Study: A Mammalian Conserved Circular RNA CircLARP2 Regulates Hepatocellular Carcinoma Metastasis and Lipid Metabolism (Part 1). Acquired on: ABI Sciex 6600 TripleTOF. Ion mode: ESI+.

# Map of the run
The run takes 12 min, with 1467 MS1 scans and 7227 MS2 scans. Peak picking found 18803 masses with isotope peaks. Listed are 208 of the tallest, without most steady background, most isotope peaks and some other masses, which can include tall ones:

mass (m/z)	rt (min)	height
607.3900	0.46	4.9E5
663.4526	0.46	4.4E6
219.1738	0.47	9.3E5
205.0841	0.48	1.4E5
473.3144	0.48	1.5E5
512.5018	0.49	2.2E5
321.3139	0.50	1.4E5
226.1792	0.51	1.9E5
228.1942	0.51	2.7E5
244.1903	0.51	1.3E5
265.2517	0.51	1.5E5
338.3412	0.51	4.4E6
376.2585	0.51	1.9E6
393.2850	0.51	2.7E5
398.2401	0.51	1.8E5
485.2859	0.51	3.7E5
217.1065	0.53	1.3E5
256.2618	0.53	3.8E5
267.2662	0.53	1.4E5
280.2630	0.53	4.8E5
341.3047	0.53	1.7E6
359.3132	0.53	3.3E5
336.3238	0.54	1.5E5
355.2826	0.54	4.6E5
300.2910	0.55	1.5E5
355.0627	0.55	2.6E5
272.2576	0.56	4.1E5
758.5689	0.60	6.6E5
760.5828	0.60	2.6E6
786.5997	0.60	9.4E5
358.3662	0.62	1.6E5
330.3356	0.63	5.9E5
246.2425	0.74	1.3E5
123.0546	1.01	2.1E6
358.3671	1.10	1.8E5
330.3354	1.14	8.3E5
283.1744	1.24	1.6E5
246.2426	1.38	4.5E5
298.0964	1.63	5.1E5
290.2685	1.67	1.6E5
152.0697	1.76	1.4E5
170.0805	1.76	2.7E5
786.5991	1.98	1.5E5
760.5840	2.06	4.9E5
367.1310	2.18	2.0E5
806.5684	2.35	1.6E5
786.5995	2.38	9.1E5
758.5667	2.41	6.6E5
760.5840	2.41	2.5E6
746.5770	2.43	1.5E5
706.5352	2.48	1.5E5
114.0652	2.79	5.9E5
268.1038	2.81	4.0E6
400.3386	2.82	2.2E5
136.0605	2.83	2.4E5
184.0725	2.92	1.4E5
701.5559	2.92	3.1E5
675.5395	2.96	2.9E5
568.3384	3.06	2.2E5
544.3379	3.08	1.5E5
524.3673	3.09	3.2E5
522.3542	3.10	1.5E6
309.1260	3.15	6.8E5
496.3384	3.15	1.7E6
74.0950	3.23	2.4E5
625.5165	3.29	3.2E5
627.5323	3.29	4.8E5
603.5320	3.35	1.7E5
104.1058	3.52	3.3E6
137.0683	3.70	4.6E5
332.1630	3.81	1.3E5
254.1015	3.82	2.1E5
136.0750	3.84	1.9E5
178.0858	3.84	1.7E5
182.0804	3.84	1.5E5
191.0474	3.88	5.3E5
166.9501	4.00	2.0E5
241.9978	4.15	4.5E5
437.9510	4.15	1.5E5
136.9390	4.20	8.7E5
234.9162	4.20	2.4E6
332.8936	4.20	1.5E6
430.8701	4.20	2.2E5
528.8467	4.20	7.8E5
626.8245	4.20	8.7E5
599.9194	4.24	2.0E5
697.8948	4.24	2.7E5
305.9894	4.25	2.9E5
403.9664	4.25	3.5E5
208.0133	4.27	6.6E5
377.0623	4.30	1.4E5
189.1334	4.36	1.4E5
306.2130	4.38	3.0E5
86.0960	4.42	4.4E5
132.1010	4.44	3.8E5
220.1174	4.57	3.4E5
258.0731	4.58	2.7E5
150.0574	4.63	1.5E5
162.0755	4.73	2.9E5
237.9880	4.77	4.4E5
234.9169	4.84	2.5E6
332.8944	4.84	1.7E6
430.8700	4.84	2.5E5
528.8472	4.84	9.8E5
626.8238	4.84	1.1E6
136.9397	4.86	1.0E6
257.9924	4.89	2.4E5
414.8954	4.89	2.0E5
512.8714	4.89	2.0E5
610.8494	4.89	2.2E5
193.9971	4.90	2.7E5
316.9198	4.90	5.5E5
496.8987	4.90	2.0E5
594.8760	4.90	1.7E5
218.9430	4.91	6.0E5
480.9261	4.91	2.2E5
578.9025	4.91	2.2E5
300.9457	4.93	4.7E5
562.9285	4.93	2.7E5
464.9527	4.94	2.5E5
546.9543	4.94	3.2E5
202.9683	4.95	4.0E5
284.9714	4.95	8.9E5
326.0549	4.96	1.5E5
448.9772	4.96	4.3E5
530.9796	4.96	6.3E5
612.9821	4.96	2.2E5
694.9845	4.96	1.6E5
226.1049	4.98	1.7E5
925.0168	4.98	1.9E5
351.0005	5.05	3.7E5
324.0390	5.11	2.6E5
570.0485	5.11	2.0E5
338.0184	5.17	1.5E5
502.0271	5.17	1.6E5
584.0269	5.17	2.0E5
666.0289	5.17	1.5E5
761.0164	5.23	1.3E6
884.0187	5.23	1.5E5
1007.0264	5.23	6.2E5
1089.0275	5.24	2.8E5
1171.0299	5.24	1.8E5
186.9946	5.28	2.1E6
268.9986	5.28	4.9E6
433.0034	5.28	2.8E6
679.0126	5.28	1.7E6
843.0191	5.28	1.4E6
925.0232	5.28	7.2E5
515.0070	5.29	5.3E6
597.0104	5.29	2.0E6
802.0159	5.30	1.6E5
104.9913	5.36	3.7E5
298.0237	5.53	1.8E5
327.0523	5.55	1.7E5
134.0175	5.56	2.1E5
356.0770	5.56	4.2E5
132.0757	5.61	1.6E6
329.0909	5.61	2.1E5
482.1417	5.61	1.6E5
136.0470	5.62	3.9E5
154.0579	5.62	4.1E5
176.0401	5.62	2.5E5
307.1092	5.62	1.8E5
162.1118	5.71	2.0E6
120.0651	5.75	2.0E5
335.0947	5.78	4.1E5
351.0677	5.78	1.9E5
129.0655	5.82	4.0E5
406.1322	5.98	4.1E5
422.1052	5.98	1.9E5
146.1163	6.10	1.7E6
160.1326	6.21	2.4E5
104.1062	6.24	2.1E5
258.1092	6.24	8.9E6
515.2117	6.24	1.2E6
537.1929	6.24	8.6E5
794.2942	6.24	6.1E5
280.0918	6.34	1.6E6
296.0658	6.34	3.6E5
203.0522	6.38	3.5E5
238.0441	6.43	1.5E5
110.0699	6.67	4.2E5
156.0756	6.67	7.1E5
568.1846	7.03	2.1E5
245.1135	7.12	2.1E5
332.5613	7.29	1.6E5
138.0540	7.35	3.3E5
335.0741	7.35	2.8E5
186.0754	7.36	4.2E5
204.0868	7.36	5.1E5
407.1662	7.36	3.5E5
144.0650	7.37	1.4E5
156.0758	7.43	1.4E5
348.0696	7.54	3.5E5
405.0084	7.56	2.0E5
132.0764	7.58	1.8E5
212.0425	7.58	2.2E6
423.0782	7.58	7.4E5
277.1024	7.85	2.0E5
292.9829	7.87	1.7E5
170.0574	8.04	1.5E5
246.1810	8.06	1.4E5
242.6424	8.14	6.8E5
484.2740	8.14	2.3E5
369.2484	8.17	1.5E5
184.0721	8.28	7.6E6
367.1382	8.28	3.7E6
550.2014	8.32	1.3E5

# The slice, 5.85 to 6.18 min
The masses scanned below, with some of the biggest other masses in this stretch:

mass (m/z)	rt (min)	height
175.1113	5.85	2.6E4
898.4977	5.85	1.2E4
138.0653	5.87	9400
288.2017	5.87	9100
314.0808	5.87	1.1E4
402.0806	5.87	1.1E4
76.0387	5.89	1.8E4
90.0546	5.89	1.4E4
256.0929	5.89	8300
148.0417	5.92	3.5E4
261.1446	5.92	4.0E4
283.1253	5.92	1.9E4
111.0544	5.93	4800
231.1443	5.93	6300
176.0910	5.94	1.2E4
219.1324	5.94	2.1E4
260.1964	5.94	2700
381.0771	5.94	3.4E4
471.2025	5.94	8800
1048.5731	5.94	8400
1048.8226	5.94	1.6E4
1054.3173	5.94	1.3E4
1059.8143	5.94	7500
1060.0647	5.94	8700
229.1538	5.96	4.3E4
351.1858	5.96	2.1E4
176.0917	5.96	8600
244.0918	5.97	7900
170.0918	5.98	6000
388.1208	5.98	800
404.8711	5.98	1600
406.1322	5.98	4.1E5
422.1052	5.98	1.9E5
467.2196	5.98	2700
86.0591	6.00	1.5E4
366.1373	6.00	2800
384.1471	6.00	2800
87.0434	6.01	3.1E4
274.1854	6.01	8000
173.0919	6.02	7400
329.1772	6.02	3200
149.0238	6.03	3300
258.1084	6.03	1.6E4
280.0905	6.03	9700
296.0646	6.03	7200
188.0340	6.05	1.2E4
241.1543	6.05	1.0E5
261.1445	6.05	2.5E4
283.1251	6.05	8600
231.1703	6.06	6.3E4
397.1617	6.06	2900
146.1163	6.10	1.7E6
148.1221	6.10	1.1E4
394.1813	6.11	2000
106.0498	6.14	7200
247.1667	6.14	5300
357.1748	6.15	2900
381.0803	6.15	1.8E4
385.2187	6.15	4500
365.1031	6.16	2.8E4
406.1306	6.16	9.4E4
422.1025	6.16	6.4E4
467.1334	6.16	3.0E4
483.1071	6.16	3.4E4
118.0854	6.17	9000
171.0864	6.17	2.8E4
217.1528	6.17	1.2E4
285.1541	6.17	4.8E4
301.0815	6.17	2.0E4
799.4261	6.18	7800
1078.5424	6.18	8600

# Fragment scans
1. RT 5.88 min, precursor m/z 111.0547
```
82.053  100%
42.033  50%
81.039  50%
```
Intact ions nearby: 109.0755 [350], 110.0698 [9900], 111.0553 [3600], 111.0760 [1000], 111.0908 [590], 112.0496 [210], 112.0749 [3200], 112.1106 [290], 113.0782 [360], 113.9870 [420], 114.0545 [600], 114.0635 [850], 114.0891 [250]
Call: C5H7N2O+; most likely C5H6N2O as [M+H]+. No structure assigned. Estimated probability 0.92. Class: Azoles.
Peaks:
- m/z 42.033 C2H4N+
Ranked candidates for C5H6N2O [M+H]+:
- Imidazole-4-acetaldehyde, O=CCc1c[nH]cn1: 0.43
- 2-(1H-imidazol-2-yl)acetaldehyde, O=CCc1ncc[nH]1: 0.05
- none of these: 0.52

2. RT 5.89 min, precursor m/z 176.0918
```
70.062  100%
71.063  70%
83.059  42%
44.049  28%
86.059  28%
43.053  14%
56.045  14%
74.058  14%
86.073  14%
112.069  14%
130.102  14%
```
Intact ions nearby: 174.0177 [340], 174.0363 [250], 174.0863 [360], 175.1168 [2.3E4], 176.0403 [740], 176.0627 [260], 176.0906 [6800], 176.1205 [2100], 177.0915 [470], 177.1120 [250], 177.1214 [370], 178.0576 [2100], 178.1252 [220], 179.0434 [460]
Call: Tentative composition C7H14NO4+. This scan alone may not settle the call.

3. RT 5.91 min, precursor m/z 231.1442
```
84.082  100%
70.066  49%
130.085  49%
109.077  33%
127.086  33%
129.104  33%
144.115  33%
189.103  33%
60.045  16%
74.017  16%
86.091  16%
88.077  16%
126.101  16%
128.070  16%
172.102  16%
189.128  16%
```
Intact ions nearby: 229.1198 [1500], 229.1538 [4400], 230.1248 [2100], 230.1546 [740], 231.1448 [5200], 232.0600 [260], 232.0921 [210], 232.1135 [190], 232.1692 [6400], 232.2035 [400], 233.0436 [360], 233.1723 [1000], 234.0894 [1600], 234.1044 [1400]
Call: C9H19N4O3+; most likely C9H18N4O3 as [M+H]+. No structure assigned. Estimated probability 0.93. Class: Carboxylic acids and derivatives. This scan alone may not settle the call.
Peaks:
- m/z 60.045 C2H6NO+
- m/z 70.066 C4H8N+
- m/z 84.082 C5H10N+
- m/z 127.086 C6H11N2O+
- m/z 128.070 C6H10NO2+
Ranked candidates for C9H18N4O3 [M+H]+:
- 2-acetamido-6-(diaminomethylideneamino)hexanoic acid, CC(=O)NC(CCCCN=C(N)N)C(=O)O: 0.47
- none of these: 0.53

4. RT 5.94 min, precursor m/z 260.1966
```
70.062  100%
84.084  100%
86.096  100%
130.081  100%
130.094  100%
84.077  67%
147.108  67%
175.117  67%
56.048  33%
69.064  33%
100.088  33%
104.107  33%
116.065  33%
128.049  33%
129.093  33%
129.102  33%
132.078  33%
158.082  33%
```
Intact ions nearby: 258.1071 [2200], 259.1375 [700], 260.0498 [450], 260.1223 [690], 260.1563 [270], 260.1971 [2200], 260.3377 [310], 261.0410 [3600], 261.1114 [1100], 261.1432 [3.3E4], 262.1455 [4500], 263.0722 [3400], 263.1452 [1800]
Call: Tentative composition C12H26N3O3+. Some main peaks are unassigned, so the spectrum may be mixed.

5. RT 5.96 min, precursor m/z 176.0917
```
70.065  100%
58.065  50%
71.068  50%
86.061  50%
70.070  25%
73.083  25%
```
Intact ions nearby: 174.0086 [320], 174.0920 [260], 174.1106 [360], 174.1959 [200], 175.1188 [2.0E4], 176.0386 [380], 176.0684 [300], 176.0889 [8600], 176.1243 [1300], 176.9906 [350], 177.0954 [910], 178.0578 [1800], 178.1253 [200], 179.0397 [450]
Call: Tentative composition C7H14NO4+. This scan alone may not settle the call. Estimated probability 0.89.
Peaks:
- m/z 58.065 C3H8N+
- m/z 70.065 C4H8N+
- m/z 86.061 C4H8NO+

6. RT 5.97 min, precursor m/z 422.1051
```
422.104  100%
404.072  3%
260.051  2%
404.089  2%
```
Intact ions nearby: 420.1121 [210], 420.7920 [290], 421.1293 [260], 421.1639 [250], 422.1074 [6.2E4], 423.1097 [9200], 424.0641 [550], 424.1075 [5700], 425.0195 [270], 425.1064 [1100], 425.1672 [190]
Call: [M+K]+ of C14H25NO11; probably Gal.beta.1-4GlcNAc, CC(=O)NC1C(O)OC(CO)C(OC2OC(CO)C(O)C(O)C2O)C1O or a near isomer. Estimated probability 0.87. Class: Organooxygen compounds. Another ion of the same compound would help confirm this.
Peaks:
- m/z 260.051 C8H15KNO6+
- m/z 422.104 C14H25KNO11+ (precursor)

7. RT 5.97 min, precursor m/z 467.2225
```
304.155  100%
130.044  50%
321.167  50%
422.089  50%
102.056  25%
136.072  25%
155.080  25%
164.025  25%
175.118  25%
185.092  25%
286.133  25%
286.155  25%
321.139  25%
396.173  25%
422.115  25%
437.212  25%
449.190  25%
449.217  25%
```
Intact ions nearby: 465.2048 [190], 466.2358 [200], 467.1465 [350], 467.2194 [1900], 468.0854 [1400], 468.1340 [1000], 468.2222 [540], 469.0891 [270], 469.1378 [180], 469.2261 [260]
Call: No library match. Formula: undetermined. Neutral losses: CH2O to 437.212, C6H10O4 to 321.167. Small ions: 102.056 C4H8NO2+.

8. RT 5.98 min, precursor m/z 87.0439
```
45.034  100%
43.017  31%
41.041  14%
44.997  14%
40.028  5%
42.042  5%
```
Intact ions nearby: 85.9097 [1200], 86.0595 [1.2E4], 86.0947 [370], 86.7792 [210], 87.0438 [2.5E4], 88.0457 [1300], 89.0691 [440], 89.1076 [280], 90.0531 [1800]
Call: C4H7O2+; most likely C4H6O2 as [M+H]+. No structure assigned. Estimated probability 0.99.
Peaks:
- m/z 43.017 C2H3O+
- m/z 44.997 CHO2+
- m/z 45.034 C2H5O+
Ranked candidates for C4H6O2 [M+H]+:
- beta-Butyrolactone, CC1CC(=O)O1: 0.22
- Crotonic acid, CC=CC(=O)O: 0.07
- CC(=O)C(C)=O: 0.03
- Vinyl acetate, C=COC(C)=O: 0.03
- none of these: 0.65

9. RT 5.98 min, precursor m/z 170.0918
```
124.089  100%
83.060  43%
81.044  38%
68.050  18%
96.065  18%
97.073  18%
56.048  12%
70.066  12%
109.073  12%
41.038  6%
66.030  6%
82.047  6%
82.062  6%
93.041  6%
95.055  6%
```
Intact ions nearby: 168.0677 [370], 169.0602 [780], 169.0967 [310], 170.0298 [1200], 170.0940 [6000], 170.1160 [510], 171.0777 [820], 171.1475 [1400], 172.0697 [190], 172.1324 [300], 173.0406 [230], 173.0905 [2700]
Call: Tentative composition C7H12N3O2+. Another ion of the same compound would help confirm this.

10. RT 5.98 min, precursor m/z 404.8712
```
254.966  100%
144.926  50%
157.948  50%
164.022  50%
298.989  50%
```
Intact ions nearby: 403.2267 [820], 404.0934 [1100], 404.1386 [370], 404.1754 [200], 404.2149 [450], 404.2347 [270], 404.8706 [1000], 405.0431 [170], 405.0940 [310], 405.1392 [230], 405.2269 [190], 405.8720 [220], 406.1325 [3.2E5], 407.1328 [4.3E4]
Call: Likely inorganic or metal-containing ion. Estimated probability 0.65. The spectrum may be mixed.

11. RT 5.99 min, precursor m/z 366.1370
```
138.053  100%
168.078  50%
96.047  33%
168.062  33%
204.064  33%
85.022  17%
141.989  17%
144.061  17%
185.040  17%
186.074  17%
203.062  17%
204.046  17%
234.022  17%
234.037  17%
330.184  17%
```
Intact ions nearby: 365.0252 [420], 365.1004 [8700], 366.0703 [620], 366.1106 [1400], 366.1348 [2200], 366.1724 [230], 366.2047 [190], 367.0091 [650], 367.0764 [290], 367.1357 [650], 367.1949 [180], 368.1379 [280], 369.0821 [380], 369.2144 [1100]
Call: Tentative composition C14H24NO10+. Estimated probability 0.90. Class: Organooxygen compounds. The spectrum may be mixed.
Peaks:
- m/z 204.064 C11H10NO3+
- m/z 234.022 C7H8NO8+

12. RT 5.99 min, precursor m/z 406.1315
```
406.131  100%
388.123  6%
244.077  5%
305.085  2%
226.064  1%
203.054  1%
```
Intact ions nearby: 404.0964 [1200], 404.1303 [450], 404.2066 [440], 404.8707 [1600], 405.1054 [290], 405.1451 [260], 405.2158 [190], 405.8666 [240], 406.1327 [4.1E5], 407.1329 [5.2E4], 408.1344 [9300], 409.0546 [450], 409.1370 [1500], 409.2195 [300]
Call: Comes out with scan 6, and together they fit one molecule, C14H25NO11, as [M+K]+ there and [M+Na]+ here. Neutral formula C14H25NO11 ([M+Na]+); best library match Gal.beta.1-4GlcNAc, SMILES CC(=O)NC1C(O)OC(CO)C(OC2OC(CO)C(O)C(O)C2O)C1O. Stereochemistry is not determined. Belongs to Organic oxygen compounds / Organooxygen compounds.
Peaks:
- m/z 203.054 C8H11O6+
- m/z 244.077 C8H15NNaO6+
- m/z 388.123 C14H23NNaO10+
- m/z 406.131 C14H25NNaO11+ (precursor)

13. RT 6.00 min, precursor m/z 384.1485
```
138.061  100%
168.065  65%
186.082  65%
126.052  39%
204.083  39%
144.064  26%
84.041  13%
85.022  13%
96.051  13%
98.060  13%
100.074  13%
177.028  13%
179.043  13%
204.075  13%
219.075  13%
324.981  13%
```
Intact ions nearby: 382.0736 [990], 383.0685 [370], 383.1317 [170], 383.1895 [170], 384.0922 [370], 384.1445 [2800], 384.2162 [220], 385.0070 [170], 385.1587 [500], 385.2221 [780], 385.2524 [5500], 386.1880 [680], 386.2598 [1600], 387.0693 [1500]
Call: Comes out with scan 6, and together they fit one molecule, C14H25NO11, as [M+K]+ there and [M+H]+ here. That would make the ion C14H26NO11+.

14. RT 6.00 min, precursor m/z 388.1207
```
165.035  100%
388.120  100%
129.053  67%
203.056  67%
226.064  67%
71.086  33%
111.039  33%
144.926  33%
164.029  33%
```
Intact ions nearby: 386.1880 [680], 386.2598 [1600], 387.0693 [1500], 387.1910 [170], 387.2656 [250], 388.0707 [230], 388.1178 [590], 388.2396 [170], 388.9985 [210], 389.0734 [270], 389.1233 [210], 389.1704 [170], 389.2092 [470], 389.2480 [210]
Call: The ion is C14H23NNaO10+. Another ion of the same compound would help confirm this.

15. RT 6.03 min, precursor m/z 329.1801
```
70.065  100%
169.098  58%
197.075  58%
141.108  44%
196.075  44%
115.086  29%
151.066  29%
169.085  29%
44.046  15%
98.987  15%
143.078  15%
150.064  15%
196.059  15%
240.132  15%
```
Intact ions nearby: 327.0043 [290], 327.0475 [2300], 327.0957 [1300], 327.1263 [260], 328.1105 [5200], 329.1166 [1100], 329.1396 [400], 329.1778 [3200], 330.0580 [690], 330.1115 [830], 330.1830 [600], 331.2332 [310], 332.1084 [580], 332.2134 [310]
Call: C14H25N4O5+; most likely C14H24N4O5 as [M+H]+. No structure assigned. Estimated probability 0.92. Class: Polypeptides.
Peaks:
- m/z 70.065 C4H8N+
- m/z 115.086 C5H11N2O+
- m/z 169.085 C9H13O3+
- m/z 169.098 C8H13N2O2+
- m/z 196.075 C13H10NO+
- m/z 240.132 C11H18N3O3+
Ranked candidates for C14H24N4O5 [M+H]+:
- CC(N)C(=O)N1CCCC1C(=O)NC(C)C(=O)NC(C)C(=O)O: 0.09
- CC(NC(=O)C(C)NC(=O)C(C)NC(=O)C1CCCN1)C(=O)O: 0.06
- none of these: 0.85

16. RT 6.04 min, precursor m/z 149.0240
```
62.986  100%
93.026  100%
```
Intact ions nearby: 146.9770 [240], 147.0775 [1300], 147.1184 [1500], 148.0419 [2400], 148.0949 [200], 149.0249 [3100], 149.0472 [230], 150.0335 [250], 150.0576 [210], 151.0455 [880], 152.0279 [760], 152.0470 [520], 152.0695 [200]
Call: Tentative composition C8H5O3+. Possibly formed in the source. Some main peaks are unassigned, so the spectrum may be mixed.

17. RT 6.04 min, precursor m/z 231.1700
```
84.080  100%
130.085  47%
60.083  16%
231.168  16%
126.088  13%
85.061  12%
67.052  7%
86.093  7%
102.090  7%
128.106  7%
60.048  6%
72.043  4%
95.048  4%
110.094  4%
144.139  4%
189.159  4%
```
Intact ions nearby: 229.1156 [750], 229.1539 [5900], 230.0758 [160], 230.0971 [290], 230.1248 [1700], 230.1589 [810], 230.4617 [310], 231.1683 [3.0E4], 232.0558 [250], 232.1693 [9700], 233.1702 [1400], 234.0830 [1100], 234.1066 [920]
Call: Tentative composition C11H23N2O3+. The call may need more than this one scan. Estimated probability 0.54.
Peaks:
- m/z 84.080 C5H10N+
- m/z 95.048 C6H7O+
- m/z 128.106 C7H14NO+
- m/z 144.139 C8H18NO+
- m/z 189.159 C9H21N2O2+
- m/z 231.168 C11H23N2O3+ (precursor)
Ranked candidates for C11H23N2O3 [M]+:
- (5-acetamido-5-carboxypentyl)-trimethylazanium, CC(=O)NC(CCCC[N+](C)(C)C)C(=O)O: 0.33
- none of these: 0.67

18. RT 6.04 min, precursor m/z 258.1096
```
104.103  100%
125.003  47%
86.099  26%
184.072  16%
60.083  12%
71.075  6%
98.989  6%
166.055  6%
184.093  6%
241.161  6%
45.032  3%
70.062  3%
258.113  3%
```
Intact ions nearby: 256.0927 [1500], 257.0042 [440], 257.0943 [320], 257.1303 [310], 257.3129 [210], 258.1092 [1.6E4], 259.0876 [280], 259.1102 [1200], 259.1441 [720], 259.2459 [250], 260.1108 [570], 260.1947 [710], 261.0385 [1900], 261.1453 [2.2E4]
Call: C8H20NO6P, seen as [M+H]+. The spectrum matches Glycero-3-phosphocholine, C[N+](C)(C)CCOP(=O)([O-])OCC(O)CO (MSI level 2). Belongs to Glycerophospholipids.
Peaks:
- m/z 184.072 C5H15NO4P+
- m/z 258.113 C8H21NO6P+ (precursor)

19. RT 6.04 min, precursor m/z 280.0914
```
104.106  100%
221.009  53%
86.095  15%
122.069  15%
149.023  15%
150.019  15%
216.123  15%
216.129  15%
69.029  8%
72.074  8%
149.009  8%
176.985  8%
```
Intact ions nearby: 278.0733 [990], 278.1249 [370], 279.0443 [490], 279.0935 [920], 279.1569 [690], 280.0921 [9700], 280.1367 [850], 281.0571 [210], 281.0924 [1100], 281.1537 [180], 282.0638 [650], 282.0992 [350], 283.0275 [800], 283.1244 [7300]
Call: Elutes with scan 18, and together they fit one molecule, C8H20NO6P, as [M+H]+ there and [M+Na]+ here. [M+Na]+ of C8H20NO6P; best candidate, uncertain: Glycero-3-phosphocholine, C[N+](C)(C)CCOP(=O)([O-])OCC(O)CO.

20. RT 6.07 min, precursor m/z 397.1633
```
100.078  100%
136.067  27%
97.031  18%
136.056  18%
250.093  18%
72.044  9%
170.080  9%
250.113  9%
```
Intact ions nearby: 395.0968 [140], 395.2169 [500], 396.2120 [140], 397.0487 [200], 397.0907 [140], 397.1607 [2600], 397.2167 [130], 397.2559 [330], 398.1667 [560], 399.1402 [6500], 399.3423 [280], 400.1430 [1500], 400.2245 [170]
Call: The ion is C16H25N6O4S+. Some main peaks are unassigned, so the spectrum may be mixed.

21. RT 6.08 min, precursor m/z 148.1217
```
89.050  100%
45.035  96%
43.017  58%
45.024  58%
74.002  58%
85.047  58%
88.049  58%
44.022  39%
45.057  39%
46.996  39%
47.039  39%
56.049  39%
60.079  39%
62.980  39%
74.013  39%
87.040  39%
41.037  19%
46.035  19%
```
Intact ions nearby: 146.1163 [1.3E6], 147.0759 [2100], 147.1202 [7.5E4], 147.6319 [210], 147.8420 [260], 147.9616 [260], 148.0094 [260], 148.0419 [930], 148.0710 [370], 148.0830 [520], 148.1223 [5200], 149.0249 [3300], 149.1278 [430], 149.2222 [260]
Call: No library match. Formula: undetermined. The spectrum may be mixed.

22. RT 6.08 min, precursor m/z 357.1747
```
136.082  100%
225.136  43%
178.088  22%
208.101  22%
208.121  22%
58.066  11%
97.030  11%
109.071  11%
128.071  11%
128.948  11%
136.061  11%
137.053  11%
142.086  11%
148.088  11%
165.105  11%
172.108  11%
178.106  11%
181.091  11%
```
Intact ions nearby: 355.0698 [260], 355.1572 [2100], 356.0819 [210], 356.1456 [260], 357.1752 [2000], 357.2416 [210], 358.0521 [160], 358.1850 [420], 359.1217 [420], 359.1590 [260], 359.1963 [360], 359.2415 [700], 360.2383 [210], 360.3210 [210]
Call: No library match. Formula: undetermined. Small ions: 128.071 C6H10NO2+, 58.066 C3H8N+.

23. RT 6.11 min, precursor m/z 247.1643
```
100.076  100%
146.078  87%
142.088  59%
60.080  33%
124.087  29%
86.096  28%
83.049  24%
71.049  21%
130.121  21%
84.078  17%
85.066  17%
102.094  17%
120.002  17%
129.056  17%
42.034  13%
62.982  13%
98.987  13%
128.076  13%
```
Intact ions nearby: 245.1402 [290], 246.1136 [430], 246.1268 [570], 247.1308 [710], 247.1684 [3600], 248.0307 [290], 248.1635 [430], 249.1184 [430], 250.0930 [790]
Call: Tentative composition C11H23N2O4+. This scan alone may not settle the call. Estimated probability 0.75.
Peaks:
- m/z 42.034 C2H4N+
- m/z 60.080 C3H10N+
- m/z 71.049 C4H7O+
- m/z 83.049 C5H7O+
- m/z 86.096 C5H12N+
- m/z 100.076 C5H10NO+
- m/z 130.121 C7H16NO+

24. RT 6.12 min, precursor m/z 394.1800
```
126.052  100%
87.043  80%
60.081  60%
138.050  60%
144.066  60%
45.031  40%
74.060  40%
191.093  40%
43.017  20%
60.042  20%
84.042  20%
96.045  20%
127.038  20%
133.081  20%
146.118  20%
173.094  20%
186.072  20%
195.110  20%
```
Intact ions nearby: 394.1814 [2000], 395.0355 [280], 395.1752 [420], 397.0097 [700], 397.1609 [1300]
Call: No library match. Formula: undetermined. Small ions: 96.045 C5H6NO+, 87.043 C4H7O2+, 74.060 C3H8NO+, 60.081 C3H10N+, 43.017 C2H3O+.

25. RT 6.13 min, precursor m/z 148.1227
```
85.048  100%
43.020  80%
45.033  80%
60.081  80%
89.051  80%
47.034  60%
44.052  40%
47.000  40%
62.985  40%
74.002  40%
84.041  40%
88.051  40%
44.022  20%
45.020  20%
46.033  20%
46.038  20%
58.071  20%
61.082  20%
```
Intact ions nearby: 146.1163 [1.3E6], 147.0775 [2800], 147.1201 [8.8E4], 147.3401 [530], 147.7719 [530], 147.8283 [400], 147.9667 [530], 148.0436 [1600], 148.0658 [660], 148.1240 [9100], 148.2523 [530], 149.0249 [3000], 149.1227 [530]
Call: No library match. Formula: undetermined. The spectrum may be mixed.

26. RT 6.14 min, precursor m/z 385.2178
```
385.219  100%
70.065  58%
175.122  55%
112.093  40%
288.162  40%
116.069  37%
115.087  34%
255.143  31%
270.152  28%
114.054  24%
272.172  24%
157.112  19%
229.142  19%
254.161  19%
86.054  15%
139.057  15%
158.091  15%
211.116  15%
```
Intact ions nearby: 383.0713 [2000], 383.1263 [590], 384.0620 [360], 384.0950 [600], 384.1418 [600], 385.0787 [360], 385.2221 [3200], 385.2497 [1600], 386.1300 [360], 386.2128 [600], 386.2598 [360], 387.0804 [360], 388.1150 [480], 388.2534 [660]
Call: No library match. Formula: undetermined. Small ions: 115.087 C5H11N2O+, 70.065 C4H8N+.

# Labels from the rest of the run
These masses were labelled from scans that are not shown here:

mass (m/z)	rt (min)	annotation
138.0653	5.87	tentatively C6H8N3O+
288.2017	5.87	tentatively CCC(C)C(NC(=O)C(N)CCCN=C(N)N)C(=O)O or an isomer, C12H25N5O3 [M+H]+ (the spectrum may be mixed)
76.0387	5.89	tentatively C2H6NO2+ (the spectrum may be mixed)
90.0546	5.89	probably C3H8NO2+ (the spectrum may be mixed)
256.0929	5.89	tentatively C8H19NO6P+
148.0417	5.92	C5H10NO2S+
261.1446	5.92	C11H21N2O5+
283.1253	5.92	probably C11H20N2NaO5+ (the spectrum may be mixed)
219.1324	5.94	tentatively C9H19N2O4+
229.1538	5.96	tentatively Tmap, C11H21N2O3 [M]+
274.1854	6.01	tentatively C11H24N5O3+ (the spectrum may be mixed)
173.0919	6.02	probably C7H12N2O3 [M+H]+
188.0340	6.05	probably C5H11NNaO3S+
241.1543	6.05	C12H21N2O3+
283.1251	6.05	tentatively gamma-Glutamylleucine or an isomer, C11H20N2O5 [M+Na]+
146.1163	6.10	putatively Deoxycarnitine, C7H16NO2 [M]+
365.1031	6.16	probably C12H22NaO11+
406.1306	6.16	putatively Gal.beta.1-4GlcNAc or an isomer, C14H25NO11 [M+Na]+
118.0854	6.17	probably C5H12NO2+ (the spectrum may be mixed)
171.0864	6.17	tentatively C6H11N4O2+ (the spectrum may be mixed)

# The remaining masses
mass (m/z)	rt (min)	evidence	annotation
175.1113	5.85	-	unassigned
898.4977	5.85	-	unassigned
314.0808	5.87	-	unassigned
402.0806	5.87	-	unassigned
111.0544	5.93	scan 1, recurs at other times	probably C5H6N2O [M+H]+ (perhaps background, or a peak's tail)
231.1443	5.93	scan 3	probably C9H18N4O3 [M+H]+
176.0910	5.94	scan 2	tentatively C7H14NO4+
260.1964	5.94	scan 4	tentatively C12H26N3O3+ (the spectrum may be mixed)
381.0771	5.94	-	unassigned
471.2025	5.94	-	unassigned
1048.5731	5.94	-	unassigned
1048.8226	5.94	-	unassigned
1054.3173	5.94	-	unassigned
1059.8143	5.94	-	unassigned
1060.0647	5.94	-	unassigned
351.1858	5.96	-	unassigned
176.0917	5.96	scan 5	tentatively C7H14NO4+
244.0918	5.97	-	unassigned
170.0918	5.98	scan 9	tentatively C7H12N3O2+
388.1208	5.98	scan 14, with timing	C14H23NNaO10+, probably an in-source fragment of the molecule that gives 406.1322 (putatively Gal.beta.1-4GlcNAc or an isomer)
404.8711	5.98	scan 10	probably an inorganic or metal-containing ion
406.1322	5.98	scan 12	putatively Gal.beta.1-4GlcNAc or an isomer, C14H25NO11 [M+Na]+
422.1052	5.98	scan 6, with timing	probably [M+K]+ of the molecule that gives 406.1322 (putatively Gal.beta.1-4GlcNAc or an isomer)
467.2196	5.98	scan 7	unassigned
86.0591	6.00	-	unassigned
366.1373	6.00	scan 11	tentatively C14H24NO10+ (the spectrum may be mixed)
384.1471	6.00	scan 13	probably C14H26NO11+ (the spectrum may be mixed)
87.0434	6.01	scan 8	probably C4H6O2 [M+H]+
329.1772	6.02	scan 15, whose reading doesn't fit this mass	unassigned
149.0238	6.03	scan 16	tentatively C8H5O3+ (the spectrum may be mixed)
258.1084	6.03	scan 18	putatively Glycero-3-phosphocholine, C8H20NO6P [M+H]+
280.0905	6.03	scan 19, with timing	probably [M+Na]+ of the molecule that gives 258.1084 (putatively Glycero-3-phosphocholine)
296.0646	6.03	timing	probably [M+K]+ of the molecule that gives 258.1084 (putatively Glycero-3-phosphocholine)
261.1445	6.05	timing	probably [M+H]+ of the molecule that gives 283.1251 (tentatively gamma-Glutamylleucine or an isomer)
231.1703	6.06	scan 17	tentatively C11H23N2O3+
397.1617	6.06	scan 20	probably C16H25N6O4S+ (the spectrum may be mixed)
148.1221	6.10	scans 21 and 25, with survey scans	probably an isotope peak of 146.1163
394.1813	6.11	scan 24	unassigned
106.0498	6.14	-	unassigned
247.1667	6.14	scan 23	tentatively C11H23N2O4+
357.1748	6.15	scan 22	unassigned
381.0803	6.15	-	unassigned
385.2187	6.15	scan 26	unassigned
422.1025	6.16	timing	probably [M+K]+ of the molecule that gives 406.1306 (putatively Gal.beta.1-4GlcNAc or an isomer)
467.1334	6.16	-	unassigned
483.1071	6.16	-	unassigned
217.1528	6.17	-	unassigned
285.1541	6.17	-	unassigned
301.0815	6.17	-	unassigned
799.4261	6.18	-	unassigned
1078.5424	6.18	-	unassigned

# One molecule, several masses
- At 5.98 min, 3 masses probably come from one molecule, putatively Gal.beta.1-4GlcNAc or an isomer (C14H25NO11): 406.1322 [M+Na]+, 422.1052 [M+K]+ and 388.1208 fragment.
- At 6.03 min, 3 masses probably come from one molecule, putatively Glycero-3-phosphocholine (C8H20NO6P): 258.1084 [M+H]+, 280.0905 [M+Na]+ and 296.0646 [M+K]+.
- At 6.05 min, 2 masses probably come from one molecule, tentatively gamma-Glutamylleucine or an isomer (C11H20N2O5): 283.1251 [M+Na]+ and 261.1445 [M+H]+.
- At 6.16 min, 2 masses probably come from one molecule, putatively Gal.beta.1-4GlcNAc or an isomer (C14H25NO11): 406.1306 [M+Na]+ and 422.1025 [M+K]+.